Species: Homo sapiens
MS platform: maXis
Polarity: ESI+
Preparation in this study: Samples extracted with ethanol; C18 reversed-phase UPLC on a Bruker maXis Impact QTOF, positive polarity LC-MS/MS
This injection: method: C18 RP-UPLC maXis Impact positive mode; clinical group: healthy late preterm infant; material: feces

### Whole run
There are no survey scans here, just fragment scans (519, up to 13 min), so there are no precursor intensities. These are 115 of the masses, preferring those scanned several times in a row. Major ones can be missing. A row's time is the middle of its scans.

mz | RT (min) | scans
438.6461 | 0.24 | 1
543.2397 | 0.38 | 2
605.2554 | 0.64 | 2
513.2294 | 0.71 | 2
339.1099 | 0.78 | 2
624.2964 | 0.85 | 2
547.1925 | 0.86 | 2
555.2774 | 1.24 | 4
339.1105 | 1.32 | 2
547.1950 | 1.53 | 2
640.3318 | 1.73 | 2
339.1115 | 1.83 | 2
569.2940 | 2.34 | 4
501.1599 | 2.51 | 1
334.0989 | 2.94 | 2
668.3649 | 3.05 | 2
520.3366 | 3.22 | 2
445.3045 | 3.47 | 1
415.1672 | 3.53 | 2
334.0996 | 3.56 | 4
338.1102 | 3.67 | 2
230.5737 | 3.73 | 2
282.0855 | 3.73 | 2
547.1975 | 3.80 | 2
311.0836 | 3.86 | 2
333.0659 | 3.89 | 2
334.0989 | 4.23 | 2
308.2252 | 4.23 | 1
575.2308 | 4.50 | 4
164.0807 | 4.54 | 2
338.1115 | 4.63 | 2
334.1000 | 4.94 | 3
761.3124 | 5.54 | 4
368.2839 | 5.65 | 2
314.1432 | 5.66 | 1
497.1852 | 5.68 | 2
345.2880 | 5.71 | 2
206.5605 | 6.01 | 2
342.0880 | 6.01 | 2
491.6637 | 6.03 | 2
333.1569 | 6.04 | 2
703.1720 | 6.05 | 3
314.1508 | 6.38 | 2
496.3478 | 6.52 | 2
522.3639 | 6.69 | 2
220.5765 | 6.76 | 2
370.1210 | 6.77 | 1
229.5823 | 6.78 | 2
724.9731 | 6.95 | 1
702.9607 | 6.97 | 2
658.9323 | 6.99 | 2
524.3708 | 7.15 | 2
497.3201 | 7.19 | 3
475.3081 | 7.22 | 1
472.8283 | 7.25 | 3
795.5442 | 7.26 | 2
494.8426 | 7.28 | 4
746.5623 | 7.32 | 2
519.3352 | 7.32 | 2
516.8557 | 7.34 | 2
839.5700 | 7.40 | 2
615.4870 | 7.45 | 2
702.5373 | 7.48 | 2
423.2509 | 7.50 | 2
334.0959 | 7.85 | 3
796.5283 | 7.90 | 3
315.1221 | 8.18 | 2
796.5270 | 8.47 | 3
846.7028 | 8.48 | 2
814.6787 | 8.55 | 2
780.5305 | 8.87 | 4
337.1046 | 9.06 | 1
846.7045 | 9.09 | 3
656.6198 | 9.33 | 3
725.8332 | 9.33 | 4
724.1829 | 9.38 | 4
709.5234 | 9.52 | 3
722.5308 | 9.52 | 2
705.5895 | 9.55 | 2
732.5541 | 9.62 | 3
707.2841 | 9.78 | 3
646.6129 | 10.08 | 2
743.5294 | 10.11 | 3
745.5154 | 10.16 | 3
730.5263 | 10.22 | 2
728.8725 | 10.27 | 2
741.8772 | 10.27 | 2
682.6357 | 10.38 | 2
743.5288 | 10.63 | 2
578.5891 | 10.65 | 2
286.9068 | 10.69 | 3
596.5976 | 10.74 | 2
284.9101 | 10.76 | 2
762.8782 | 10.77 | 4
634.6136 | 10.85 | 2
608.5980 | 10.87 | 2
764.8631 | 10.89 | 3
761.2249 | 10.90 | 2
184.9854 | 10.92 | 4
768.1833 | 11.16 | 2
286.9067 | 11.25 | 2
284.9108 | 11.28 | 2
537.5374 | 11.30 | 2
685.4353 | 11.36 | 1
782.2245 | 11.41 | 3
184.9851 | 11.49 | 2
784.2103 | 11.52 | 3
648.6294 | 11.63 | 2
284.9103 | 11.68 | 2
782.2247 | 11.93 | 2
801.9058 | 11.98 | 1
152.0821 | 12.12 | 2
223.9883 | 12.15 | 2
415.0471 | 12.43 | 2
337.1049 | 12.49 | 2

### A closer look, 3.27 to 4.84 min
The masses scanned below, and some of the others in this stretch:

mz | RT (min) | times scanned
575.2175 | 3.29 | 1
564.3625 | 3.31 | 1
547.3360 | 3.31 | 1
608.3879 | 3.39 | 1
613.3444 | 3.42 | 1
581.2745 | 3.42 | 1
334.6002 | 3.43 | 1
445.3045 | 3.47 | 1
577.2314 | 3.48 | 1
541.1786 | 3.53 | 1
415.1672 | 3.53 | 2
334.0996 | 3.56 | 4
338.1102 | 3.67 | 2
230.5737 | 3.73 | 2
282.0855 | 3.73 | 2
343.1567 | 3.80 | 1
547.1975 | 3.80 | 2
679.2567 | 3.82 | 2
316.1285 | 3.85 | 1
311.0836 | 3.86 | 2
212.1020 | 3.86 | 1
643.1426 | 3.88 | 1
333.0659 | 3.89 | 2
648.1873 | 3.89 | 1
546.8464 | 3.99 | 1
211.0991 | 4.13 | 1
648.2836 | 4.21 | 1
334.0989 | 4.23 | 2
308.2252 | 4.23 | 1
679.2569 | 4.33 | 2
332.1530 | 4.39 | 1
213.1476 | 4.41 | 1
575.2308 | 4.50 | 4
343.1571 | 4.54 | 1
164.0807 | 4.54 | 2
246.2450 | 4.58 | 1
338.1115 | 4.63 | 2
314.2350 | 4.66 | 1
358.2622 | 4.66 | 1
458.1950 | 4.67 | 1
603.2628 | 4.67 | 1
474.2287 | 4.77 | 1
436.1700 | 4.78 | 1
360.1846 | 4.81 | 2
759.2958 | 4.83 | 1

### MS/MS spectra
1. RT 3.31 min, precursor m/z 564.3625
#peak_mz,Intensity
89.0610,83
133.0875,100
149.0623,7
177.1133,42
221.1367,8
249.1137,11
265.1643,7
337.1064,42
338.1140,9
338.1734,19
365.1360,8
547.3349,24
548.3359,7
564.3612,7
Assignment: [M+NH4]+ of C24H50O13. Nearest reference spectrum dodecaethylene glycol, OCCOCCOCCOCCOCCOCCOCCOCCOCCOCCOCCOCCO; the fit is partial, so an isomer is as likely. Belongs to Organooxygen compounds.
Peaks: m/z 89.0610 C4H9O2+; m/z 133.0875 C6H13O3+; m/z 177.1133 C8H17O4+; m/z 221.1367 C10H21O5+; m/z 265.1643 C12H25O6+; m/z 547.3349 C24H51O13+ (NH3 lost); m/z 564.3612 C24H54NO13+ (precursor)

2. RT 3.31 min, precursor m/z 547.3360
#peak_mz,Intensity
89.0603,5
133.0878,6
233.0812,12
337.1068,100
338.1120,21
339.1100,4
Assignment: Comes out with scan 1, and the two masses fit one molecule, C24H50O13, as [M+NH4]+ there and [M+H]+ here. That would make the ion C24H51O13+.

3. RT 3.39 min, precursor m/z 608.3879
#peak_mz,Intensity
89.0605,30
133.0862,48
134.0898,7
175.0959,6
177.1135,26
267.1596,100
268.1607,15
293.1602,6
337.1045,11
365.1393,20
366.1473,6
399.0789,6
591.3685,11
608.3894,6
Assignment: [M+NH4]+ of C26H54O14, probably HO-PEG13-OH, OCCOCCOCCOCCOCCOCCOCCOCCOCCOCCOCCOCCOCCO. (p = 0.71). Likely class: Organooxygen compounds.
Peaks: m/z 89.0605 C4H9O2+; m/z 133.0862 C6H13O3+; m/z 175.0959 C8H15O4+; m/z 177.1135 C8H17O4+; m/z 267.1596 C15H23O4+; m/z 293.1602 C13H25O7+; m/z 608.3894 C26H58NO14+ (precursor)
Ranked candidates for C26H54O14 [M+NH4]+: HO-PEG13-OH, OCCOCCOCCOCCOCCOCCOCCOCCOCCOCCOCCOCCOCCO: 0.71; none of these: 0.29

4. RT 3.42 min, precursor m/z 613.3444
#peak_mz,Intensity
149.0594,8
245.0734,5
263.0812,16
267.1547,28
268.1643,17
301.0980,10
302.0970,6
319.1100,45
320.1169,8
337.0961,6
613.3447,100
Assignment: Elutes with scan 3, and together they fit one molecule, C26H54O14, as [M+NH4]+ there and [M+Na]+ here. So this ion is probably C26H54NaO14+.

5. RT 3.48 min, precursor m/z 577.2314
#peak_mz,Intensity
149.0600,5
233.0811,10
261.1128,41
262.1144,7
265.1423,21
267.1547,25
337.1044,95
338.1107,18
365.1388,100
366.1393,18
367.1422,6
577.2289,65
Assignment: [M+Na]+ of C27H38O12; a weak lead is Ssioriside, COc1cc(CC(CO)C(COC2OCC(O)C(O)C2O)Cc2cc(OC)c(O)c(OC)c2)cc(OC)c1O or something close to it. This ion alone may not settle the call. (p = 0.50).
Peaks: m/z 149.0600 C9H9O2+; m/z 267.1547 C13H24NaO4+; m/z 337.1044 C18H18NaO5+; m/z 577.2289 C27H38NaO12+ (precursor)

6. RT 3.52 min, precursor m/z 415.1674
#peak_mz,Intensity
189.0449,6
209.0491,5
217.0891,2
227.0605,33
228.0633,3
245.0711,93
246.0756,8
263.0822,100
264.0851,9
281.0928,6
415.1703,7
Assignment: Ranked ion formulas (unconfirmed): C22H27N2O4S+ 0.24.

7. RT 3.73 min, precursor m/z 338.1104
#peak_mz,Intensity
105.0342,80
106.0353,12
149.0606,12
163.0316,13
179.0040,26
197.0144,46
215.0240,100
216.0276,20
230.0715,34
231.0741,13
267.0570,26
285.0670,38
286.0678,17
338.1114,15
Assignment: Best ion formula, uncertain: C18H18NaO5+. The selected precursor is its M+1 isotope peak.

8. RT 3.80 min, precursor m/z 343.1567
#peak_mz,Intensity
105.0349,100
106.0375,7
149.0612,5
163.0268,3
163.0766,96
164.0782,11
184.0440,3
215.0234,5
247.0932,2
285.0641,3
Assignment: Tentatively Di(propylene glycol) dibenzoate, CC(COCC(C)OC(=O)c1ccccc1)OC(=O)c1ccccc1 (C20H22O5, [M+H]+). (p = 0.60). Likely class: Benzene and substituted derivatives.
Peaks: m/z 105.0349 C7H5O+; m/z 149.0612 C9H9O2+ (C11H14O3 lost); m/z 163.0766 C10H11O2+ (C10H12O3 lost)
Ranked candidates for C20H22O5 [M+H]+: Di(propylene glycol) dibenzoate, CC(COCC(C)OC(=O)c1ccccc1)OC(=O)c1ccccc1: 0.60; 2-(2-benzoyloxypropoxy)propyl benzoate, CC(COC(=O)c1ccccc1)OCC(C)OC(=O)c1ccccc1: 0.11; 3-(3-benzoyloxypropoxy)propyl benzoate, O=C(OCCCOCCCOC(=O)c1ccccc1)c1ccccc1: 0.10; 2-(1-benzoyloxypropan-2-yloxy)propyl benzoate, CC(COC(=O)c1ccccc1)OC(C)COC(=O)c1ccccc1: 0.09; none of these: 0.10

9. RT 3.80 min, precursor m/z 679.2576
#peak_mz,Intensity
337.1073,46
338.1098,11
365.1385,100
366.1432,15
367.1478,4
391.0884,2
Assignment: Ranked ion formulas (unconfirmed): C33H43O15+ 0.30.

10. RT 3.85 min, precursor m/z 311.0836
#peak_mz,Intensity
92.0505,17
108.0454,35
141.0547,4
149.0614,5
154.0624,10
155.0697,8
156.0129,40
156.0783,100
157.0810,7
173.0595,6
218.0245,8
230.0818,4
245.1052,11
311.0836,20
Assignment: Tentatively Sulfadimethoxine, COc1cc(NS(=O)(=O)c2ccc(N)cc2)nc(OC)n1 (C12H14N4O4S, [M+H]+). A better scan would help confirm this. (p = 0.64).
Peaks: m/z 92.0505 C6H6N+; m/z 108.0454 C6H6NO+; m/z 141.0547 C7H9O3+ (C5H6N4OS lost); m/z 149.0614 C9H9O2+ (C3H6N4O2S lost); m/z 154.0624 C6H8N3O2+ (C6H7NO2S lost); m/z 155.0697 C8H11O3+ (C4H4N4OS lost); m/z 156.0129 C6H6NO2S+ (C6H9N3O2 lost); m/z 218.0245 C6H8N3O4S+ (C6H7N lost); m/z 245.1052 C12H13N4O2+ (H2O2S lost); m/z 311.0836 C12H15N4O4S+ (precursor)
Ranked candidates for C12H14N4O4S [M+H]+: Sulfadimethoxine, COc1cc(NS(=O)(=O)c2ccc(N)cc2)nc(OC)n1: 0.64; sulphamoprine, COc1cc(OC)nc(NS(=O)(=O)c2ccc(N)cc2)n1: 0.07; Sulfadoxine, COc1ncnc(NS(=O)(=O)c2ccc(N)cc2)c1OC: 0.04; none of these: 0.25

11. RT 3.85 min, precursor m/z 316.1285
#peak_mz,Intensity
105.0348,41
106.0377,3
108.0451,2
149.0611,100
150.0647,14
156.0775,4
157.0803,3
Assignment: [M+H]+ of C18H18O5, probably Diethylene glycol dibenzoate, O=C(OCCOCCOC(=O)c1ccccc1)c1ccccc1. The selected precursor is its M+1 isotope peak. (p = 0.71)

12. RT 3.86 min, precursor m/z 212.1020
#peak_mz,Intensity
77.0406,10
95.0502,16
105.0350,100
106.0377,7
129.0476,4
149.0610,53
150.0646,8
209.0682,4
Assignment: Tentatively 2-(2-Hydroxyethoxy)ethyl benzoate, O=C(OCCOCCO)c1ccccc1 (C11H14O4, [M+H]+). (p = 0.63) Likely class: Benzene and substituted derivatives. The selected precursor is its M+1 isotope peak.

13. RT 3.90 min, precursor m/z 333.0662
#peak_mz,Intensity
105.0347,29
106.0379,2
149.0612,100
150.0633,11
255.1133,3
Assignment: Elutes with scan 10, and together they fit one molecule, C12H14N4O4S, as [M+H]+ there and [M+Na]+ here. Tentatively Sulfadimethoxine, COc1cc(NS(=O)(=O)c2ccc(N)cc2)nc(OC)n1 (C12H14N4O4S, [M+Na]+). (p = 0.68). Likely class: Benzene and substituted derivatives. This ion alone may not settle the call.
Peaks: m/z 105.0347 C7H5O+; m/z 149.0612 C9H9O2+ (C3H5N4NaO2S lost)

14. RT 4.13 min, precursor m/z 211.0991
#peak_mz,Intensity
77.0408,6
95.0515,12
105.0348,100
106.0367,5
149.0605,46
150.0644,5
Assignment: [M+H]+ of C11H14O4, probably 2-(2-Hydroxyethoxy)ethyl benzoate, O=C(OCCOCCO)c1ccccc1. (p = 0.75). Likely class: Benzene and substituted derivatives.
Peaks: m/z 105.0348 C7H5O+ benzoyl; m/z 149.0605 C9H9O2+ (C2H6O2 lost)
Ranked candidates for C11H14O4 [M+H]+: 2-(2-Hydroxyethoxy)ethyl benzoate, O=C(OCCOCCO)c1ccccc1: 0.75; none of these: 0.25

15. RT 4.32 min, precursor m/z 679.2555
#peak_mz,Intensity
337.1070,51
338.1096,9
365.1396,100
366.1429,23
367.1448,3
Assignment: Ranked ion formulas (unconfirmed): C33H43O15+ 0.20.

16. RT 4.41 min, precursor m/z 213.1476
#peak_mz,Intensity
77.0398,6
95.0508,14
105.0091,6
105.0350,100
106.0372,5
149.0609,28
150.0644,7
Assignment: Ranked ion formulas (unconfirmed): C12H21O3+ 0.28.

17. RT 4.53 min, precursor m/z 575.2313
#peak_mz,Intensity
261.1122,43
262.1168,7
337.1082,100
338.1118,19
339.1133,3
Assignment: Best ion formula, uncertain: C31H36NaO9+. (p = 0.60)

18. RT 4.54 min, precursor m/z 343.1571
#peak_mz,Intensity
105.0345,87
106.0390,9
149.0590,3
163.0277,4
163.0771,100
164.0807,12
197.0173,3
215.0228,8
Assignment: Tentatively Di(propylene glycol) dibenzoate, CC(COCC(C)OC(=O)c1ccccc1)OC(=O)c1ccccc1 (C20H22O5, [M+H]+). (p = 0.61). Likely class: Benzene and substituted derivatives.
Peaks: m/z 105.0345 C7H5O+; m/z 163.0771 C10H11O2+ (C10H12O3 lost)
Ranked candidates for C20H22O5 [M+H]+: Di(propylene glycol) dibenzoate, CC(COCC(C)OC(=O)c1ccccc1)OC(=O)c1ccccc1: 0.61; 2-(2-benzoyloxypropoxy)propyl benzoate, CC(COC(=O)c1ccccc1)OCC(C)OC(=O)c1ccccc1: 0.11; 3-(3-benzoyloxypropoxy)propyl benzoate, O=C(OCCCOCCCOC(=O)c1ccccc1)c1ccccc1: 0.10; 2-(1-benzoyloxypropan-2-yloxy)propyl benzoate, CC(COC(=O)c1ccccc1)OC(C)COC(=O)c1ccccc1: 0.09; none of these: 0.09

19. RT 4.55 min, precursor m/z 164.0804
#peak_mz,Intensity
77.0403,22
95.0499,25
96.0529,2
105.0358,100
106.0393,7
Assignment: Best ion formula, uncertain: C10H11O2+. The selected precursor is its M+1 isotope peak.

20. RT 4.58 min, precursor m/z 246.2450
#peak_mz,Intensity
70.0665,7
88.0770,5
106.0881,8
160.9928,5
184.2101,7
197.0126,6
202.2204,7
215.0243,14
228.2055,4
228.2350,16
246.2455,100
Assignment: Ion formula C14H32NO2+; adduct and structure open. A better scan would help confirm this.

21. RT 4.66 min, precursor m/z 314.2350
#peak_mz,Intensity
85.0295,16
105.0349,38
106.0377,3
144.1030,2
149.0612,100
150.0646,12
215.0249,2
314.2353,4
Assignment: Best ion formula, uncertain: C17H32NO4+. A better scan would help confirm this. (p = 0.86).
Peaks: m/z 85.0295 C4H5O2+; m/z 105.0349 C7H5O+; m/z 149.0612 C9H9O2+; m/z 314.2353 C17H32NO4+ (precursor)

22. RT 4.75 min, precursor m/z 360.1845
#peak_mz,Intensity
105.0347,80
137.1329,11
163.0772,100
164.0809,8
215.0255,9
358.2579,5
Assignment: Tentatively Di(propylene glycol) dibenzoate, CC(COCC(C)OC(=O)c1ccccc1)OC(=O)c1ccccc1 (C20H22O5, [M+NH4]+). (p = 0.62). Likely class: Benzene and substituted derivatives.
Peaks: m/z 105.0347 C7H5O+; m/z 137.1329 C10H17+; m/z 163.0772 C10H11O2+ (C10H15NO3 lost)
Ranked candidates for C20H22O5 [M+NH4]+: Di(propylene glycol) dibenzoate, CC(COCC(C)OC(=O)c1ccccc1)OC(=O)c1ccccc1: 0.62; 2-(2-benzoyloxypropoxy)propyl benzoate, CC(COC(=O)c1ccccc1)OCC(C)OC(=O)c1ccccc1: 0.14; 2-(1-benzoyloxypropan-2-yloxy)propyl benzoate, CC(COC(=O)c1ccccc1)OC(C)COC(=O)c1ccccc1: 0.06; 3-(3-benzoyloxypropoxy)propyl benzoate, O=C(OCCCOCCCOC(=O)c1ccccc1)c1ccccc1: 0.04; none of these: 0.14

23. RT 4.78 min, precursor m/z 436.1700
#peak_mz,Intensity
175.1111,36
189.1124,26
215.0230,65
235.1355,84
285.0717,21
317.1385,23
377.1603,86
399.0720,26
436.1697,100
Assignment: Ranked ion formulas (unconfirmed): C24H26N3O3S+ 0.10.

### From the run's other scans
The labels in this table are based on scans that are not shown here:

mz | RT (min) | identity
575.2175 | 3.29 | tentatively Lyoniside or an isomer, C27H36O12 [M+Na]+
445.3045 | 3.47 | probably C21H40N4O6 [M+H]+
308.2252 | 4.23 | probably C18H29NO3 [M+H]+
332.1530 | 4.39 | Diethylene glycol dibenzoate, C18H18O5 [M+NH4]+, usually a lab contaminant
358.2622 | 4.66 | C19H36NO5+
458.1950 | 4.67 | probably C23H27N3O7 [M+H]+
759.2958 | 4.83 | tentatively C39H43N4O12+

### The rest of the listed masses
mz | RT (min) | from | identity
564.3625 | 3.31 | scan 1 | tentatively dodecaethylene glycol or an isomer, C24H50O13 [M+NH4]+, usually a lab contaminant
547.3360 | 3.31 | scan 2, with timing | probably [M+H]+ of the molecule that gives 564.3625 (tentatively dodecaethylene glycol or an isomer), usually a lab contaminant
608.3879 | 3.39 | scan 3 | likely HO-PEG13-OH, C26H54O14 [M+NH4]+, usually a lab contaminant
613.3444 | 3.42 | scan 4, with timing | probably [M+Na]+ of the molecule that gives 608.3879 (likely HO-PEG13-OH), usually a lab contaminant
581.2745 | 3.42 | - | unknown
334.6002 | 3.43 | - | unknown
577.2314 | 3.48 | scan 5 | tentatively Ssioriside or an isomer, C27H38O12 [M+Na]+
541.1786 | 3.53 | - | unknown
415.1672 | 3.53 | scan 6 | unknown
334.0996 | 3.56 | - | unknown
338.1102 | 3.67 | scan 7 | perhaps an isotope peak of C18H18NaO5+
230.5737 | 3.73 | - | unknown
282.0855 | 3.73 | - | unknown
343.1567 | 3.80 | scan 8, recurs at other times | tentatively Di(propylene glycol) dibenzoate, C20H22O5 [M+H]+, usually a lab contaminant (perhaps background, or a peak's tail)
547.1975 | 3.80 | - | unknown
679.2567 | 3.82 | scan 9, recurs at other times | unknown (perhaps background, or a peak's tail)
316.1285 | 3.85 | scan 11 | perhaps an isotope peak of C18H19O5+
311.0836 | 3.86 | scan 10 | tentatively Sulfadimethoxine, C12H14N4O4S [M+H]+, often an added standard
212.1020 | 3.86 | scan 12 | perhaps an isotope peak of C11H15O4+
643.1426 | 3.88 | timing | probably [2M+Na]+ of the molecule that gives 311.0836 (tentatively Sulfadimethoxine), often an added standard
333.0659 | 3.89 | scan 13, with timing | probably [M+Na]+ of the molecule that gives 311.0836 (tentatively Sulfadimethoxine), often an added standard
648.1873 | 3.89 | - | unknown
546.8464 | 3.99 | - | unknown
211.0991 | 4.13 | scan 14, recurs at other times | likely 2-(2-Hydroxyethoxy)ethyl benzoate, C11H14O4 [M+H]+, usually a lab contaminant (perhaps background, or a peak's tail)
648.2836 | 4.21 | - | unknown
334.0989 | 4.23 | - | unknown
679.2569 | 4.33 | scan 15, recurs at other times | unknown (perhaps background, or a peak's tail)
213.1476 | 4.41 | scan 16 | unknown
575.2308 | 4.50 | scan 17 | tentatively C31H36NaO9+
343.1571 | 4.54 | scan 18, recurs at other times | tentatively Di(propylene glycol) dibenzoate, C20H22O5 [M+H]+, usually a lab contaminant (perhaps background, or a peak's tail)
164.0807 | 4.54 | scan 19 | perhaps an isotope peak of C10H11O2+
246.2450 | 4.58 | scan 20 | probably C14H32NO2+
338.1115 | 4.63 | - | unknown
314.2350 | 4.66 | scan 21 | tentatively C17H32NO4+
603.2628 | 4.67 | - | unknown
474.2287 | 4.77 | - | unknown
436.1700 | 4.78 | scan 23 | unknown
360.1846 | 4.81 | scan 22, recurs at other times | tentatively Di(propylene glycol) dibenzoate, C20H22O5 [M+NH4]+, usually a lab contaminant (perhaps background, or a peak's tail)

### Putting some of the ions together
- At 3.31 min, 2 masses probably come from one molecule, tentatively dodecaethylene glycol or an isomer (C24H50O13), usually a lab contaminant: 564.3625 [M+NH4]+ and 547.3360 [M+H]+.
- At 3.39 min, 2 masses probably come from one molecule, likely HO-PEG13-OH (C26H54O14), usually a lab contaminant: 608.3879 [M+NH4]+ and 613.3444 [M+Na]+.
- At 3.86 min, 3 masses probably come from one molecule, tentatively Sulfadimethoxine (C12H14N4O4S), often an added standard: 311.0836 [M+H]+, 333.0659 [M+Na]+ and 643.1426 [2M+Na]+.